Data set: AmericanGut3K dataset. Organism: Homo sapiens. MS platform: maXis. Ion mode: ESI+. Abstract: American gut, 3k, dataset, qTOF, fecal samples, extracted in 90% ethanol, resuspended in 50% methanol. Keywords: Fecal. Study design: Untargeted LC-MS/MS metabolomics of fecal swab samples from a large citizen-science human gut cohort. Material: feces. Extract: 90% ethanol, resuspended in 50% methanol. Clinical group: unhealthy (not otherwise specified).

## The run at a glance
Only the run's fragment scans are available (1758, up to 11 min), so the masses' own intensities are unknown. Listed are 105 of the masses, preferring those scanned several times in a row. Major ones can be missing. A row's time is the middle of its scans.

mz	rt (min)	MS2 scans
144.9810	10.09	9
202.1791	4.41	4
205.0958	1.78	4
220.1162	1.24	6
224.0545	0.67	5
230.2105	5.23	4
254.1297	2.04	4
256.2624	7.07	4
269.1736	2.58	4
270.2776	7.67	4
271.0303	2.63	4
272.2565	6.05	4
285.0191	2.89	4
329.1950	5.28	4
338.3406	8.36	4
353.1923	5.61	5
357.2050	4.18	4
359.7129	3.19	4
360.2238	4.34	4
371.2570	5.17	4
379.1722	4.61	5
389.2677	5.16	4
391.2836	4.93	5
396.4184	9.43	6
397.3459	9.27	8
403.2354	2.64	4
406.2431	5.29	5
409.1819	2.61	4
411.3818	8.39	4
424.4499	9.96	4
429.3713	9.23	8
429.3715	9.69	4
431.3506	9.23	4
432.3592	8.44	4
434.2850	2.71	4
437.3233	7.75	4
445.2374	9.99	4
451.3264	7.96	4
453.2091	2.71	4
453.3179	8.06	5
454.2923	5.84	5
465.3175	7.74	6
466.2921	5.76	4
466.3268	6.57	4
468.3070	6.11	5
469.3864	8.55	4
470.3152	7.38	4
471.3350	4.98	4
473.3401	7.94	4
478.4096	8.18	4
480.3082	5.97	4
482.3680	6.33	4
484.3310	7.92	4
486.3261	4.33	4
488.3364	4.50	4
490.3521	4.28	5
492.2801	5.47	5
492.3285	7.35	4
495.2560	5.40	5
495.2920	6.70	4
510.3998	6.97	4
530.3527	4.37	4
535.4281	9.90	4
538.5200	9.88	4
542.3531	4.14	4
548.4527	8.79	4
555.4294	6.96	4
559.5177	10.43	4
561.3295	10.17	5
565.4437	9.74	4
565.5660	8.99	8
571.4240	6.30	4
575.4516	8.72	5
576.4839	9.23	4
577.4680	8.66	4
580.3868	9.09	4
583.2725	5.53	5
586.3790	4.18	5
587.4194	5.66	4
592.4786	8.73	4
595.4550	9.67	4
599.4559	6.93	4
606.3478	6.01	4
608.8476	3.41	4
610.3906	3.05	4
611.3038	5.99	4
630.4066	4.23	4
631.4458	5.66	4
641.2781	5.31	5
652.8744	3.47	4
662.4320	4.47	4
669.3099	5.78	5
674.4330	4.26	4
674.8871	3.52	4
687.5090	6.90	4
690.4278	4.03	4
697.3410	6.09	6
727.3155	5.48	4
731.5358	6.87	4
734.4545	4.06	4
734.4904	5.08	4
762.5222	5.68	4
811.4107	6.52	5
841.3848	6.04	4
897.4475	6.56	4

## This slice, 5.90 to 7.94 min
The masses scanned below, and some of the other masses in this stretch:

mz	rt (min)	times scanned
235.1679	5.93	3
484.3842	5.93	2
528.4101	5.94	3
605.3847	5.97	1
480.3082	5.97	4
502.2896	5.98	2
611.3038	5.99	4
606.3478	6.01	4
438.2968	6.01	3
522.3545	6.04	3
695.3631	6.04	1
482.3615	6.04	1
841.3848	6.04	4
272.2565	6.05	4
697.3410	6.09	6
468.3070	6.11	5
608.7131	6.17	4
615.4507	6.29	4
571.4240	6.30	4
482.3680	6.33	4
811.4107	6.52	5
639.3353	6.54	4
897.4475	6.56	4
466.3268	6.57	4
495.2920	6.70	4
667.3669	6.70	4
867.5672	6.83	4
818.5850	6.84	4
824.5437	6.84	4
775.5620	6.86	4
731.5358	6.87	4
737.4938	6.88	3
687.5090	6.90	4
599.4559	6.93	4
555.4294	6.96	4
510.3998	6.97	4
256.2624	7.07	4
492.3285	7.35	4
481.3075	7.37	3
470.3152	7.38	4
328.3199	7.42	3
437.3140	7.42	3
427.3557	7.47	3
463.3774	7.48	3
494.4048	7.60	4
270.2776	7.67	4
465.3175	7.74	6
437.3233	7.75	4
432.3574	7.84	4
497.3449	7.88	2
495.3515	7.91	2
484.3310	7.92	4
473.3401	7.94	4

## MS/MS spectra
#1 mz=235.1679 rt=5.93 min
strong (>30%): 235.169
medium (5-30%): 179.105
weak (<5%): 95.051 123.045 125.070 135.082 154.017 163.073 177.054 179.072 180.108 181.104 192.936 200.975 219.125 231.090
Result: Composition C15H23O2+; not identified further. This scan alone may not settle the call.

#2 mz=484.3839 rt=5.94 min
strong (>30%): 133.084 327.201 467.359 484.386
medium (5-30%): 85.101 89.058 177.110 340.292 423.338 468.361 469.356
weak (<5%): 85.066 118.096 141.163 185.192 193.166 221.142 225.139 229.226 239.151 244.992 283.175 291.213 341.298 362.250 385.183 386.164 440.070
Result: Ion formula probably C24H54NO8+. This scan alone may not settle the call. (p = 0.68).
Possible structures for C24H50O8 [M+NH4]+ (probability):
- CCCCCCCCCCOCCOCCOCCOCCOCCOCCOCCO: 24%
- something else: 76%
Peak assignments:
- m/z 484.386 precursor
- m/z 467.359 C24H51O8+ (NH3 lost)
- m/z 327.201 C14H31O8+
- m/z 141.163 C10H21+
- m/z 85.101 C6H13+

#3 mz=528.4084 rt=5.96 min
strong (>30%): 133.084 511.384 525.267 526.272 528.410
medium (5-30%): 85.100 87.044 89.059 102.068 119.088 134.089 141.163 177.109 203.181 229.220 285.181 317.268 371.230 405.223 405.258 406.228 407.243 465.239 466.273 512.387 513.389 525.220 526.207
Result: Ion formula probably C26H58NO9+. This scan alone may not settle the call.

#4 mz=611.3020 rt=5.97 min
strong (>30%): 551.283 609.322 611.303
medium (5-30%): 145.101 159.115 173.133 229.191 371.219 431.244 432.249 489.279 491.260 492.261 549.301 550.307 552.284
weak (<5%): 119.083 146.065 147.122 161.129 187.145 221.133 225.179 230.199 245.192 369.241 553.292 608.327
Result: Ion formula probably C29H48NaO12+. This scan alone may not settle the call. (p = 0.88).
Peak assignments:
- m/z 611.303 precursor
- m/z 550.307 C28H47NaO9+•
- m/z 549.301 C28H46NaO9+ (CH2O3 lost)
- m/z 489.279 C26H42NaO7+
- m/z 371.219 C21H32NaO4+
- m/z 369.241 C22H34NaO3+
- m/z 221.133 C17H17+
- m/z 173.133 C13H17+
- m/z 159.115 C12H15+
- m/z 145.101 C11H13+

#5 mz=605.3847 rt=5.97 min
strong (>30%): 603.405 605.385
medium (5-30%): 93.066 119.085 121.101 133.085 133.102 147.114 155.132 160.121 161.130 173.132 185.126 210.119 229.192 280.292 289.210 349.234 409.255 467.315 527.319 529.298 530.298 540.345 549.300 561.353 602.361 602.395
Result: Ion formula probably C29H58NaO11+. Another ion of the same compound would help confirm this.

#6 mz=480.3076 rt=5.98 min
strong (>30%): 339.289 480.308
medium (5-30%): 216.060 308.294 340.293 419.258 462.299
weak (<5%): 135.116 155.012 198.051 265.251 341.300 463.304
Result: Fragments are those of a lysophosphatidylethanolamine. Mass fits LPE 18:1, C23H46NO7P, as [M+H]+.
Peak assignments:
- m/z 480.308 precursor
- m/z 462.299 C23H45NO6P+ (H2O lost)
- m/z 339.289 C21H39O3+
- m/z 308.294 C20H38NO+

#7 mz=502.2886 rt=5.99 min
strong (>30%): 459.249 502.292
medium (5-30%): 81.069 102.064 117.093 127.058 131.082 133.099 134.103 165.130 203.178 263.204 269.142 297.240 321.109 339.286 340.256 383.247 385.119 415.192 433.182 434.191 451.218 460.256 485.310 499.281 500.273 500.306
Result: Appears at about the same time as scan 6, and the two masses fit one molecule, C23H46NO7P, as [M+H]+ there and [M+Na]+ here. That would make the ion C23H46NNaO7P+.

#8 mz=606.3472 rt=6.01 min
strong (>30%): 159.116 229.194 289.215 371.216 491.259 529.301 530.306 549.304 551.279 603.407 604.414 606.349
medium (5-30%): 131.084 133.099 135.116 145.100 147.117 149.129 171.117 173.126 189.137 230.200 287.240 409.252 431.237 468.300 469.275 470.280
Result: Ion formula probably C29H52NO12+. Another ion of the same compound would help confirm this.

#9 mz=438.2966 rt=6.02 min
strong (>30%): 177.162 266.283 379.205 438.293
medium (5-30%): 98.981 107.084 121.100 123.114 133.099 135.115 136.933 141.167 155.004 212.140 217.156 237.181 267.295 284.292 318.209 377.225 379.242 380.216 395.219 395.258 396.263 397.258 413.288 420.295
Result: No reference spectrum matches. Formula: undetermined. By mass alone: 121.100 C9H13+.

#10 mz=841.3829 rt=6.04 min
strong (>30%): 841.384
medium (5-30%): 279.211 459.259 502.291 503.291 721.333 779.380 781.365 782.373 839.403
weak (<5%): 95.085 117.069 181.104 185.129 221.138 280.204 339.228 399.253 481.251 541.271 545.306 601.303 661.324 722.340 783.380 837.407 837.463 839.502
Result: Ion formula probably C41H54N8NaO10+. This scan alone may not settle the call. (p = 0.76).
Peak assignments:
- m/z 841.384 precursor
- m/z 279.211 C21H27+
- m/z 117.069 C9H9+
- m/z 95.085 C7H11+

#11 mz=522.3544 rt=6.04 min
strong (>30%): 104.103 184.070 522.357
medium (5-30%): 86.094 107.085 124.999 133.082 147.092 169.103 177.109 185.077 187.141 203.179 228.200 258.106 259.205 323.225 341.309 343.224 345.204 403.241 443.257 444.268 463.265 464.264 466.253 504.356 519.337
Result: Composition C26H53NO7P+; not identified further.

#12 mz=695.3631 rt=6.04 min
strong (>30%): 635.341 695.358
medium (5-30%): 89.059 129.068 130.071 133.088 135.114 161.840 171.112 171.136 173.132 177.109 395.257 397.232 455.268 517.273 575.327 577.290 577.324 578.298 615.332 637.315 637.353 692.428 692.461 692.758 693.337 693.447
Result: Ion formula probably C36H55O13+. This scan alone may not settle the call.

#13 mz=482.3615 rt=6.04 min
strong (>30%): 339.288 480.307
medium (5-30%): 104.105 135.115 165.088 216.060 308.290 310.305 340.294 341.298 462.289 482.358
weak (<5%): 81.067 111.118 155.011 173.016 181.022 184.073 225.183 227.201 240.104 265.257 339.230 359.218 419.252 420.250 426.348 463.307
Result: Ion formula probably C24H53NO6P+. This scan alone may not settle the call.

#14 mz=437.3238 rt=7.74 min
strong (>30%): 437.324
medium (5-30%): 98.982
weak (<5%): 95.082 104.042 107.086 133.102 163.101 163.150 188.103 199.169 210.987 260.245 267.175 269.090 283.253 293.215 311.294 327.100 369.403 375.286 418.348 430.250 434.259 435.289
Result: Ion formula probably C24H46NaO5+. Another ion of the same compound would help confirm this.

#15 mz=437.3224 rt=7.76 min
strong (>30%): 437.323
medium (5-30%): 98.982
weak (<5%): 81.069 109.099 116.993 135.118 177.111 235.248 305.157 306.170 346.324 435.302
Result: Ion formula probably C24H46NaO5+. Another ion of the same compound would help confirm this.

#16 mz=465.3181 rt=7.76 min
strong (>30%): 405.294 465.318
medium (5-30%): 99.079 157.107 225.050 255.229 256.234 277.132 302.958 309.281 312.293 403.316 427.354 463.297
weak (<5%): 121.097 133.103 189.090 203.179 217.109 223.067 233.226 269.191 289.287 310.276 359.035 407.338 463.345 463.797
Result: Ion formula probably C27H45O6+. This scan alone may not settle the call.

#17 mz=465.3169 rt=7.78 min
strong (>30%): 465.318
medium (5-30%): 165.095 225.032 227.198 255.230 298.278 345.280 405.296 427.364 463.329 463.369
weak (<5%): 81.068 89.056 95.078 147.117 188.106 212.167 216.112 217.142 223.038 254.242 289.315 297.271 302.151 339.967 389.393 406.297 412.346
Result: Ion formula probably C25H46NaO6+. This scan alone may not settle the call.

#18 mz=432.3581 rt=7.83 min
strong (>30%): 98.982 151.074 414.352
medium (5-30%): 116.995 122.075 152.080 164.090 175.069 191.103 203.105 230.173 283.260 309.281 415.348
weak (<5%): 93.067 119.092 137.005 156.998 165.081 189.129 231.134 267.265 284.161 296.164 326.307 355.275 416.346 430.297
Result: Ion formula probably C26H46N3O2+. This scan alone may not settle the call.

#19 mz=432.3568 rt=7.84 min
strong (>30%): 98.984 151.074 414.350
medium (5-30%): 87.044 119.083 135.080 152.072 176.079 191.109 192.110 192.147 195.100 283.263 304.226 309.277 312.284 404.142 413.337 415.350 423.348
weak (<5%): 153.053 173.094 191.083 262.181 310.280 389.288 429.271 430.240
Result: Ion formula probably C26H46N3O2+. This scan alone may not settle the call.

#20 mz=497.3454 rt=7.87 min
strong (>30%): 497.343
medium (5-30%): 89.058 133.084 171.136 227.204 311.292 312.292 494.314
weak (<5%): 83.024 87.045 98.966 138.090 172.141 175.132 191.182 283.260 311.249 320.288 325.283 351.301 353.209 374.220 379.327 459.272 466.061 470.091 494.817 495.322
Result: Ion formula probably C28H49O7+. This scan alone may not settle the call.

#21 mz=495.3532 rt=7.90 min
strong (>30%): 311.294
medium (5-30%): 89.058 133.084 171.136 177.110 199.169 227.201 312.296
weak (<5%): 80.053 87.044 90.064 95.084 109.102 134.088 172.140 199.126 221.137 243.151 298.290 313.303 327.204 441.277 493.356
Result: Ion formula probably C24H52N2O6P+. This scan alone may not settle the call. (p = 0.77).
Peak assignments:
- m/z 311.294 C20H39O2+
- m/z 227.201 C14H27O2+
- m/z 199.169 C12H23O2+
- m/z 87.044 C4H7O2+

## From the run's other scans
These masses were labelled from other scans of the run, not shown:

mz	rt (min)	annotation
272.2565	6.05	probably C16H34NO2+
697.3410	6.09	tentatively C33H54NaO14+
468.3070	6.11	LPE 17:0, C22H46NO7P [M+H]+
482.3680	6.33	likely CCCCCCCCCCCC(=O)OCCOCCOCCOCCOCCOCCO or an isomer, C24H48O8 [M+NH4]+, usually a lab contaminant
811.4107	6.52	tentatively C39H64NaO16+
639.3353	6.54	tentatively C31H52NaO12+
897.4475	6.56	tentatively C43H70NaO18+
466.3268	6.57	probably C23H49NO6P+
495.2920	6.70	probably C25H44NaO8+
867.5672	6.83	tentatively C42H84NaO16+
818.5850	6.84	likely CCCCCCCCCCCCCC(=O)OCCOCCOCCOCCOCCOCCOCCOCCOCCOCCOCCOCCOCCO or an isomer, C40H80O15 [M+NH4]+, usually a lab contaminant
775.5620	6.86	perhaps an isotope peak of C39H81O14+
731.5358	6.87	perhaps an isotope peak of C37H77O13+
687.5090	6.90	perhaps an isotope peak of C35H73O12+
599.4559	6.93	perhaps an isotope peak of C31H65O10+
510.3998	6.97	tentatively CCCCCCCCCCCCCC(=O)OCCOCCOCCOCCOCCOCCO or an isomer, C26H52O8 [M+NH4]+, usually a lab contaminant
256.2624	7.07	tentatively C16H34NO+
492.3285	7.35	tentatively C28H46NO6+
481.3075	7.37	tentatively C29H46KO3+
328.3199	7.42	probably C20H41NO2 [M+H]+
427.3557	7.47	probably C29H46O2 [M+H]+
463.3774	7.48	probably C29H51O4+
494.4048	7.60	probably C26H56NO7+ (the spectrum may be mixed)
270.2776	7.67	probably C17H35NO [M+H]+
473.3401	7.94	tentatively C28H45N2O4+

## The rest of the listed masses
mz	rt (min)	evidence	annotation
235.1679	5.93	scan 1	probably C15H23O2+
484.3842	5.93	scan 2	tentatively C24H54NO8+
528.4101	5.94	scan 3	tentatively C26H58NO9+
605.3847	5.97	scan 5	tentatively C29H58NaO11+
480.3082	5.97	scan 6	LPE 18:1, C23H46NO7P [M+H]+
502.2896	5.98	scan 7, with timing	probably [M+Na]+ of the molecule that gives 480.3082 (LPE 18:1)
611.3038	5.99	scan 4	tentatively C29H48NaO12+
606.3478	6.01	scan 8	tentatively C29H52NO12+
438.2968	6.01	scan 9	unassigned
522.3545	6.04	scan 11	probably C26H53NO7P+
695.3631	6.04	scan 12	tentatively C36H55O13+
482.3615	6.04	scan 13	tentatively C24H53NO6P+
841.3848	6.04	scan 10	tentatively C41H54N8NaO10+
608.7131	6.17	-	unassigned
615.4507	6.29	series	probably an ethoxylated polymer, one of a series 44.026 Da apart in neutral mass
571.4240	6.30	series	probably an ethoxylated polymer, one of a series 44.026 Da apart in neutral mass
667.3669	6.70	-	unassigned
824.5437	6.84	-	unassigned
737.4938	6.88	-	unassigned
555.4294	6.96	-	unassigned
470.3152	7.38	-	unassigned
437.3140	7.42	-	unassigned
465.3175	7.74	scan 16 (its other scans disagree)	tentatively C27H45O6+
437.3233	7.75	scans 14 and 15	tentatively C24H46NaO5+
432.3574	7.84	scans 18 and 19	tentatively C26H46N3O2+
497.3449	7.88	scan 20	tentatively C28H49O7+
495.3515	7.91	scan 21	tentatively C24H52N2O6P+
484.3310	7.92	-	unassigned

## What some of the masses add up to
- At 5.97 min, 2 masses probably come from one molecule, LPE 18:1 (C23H46NO7P): 480.3082 [M+H]+ and 502.2896 [M+Na]+.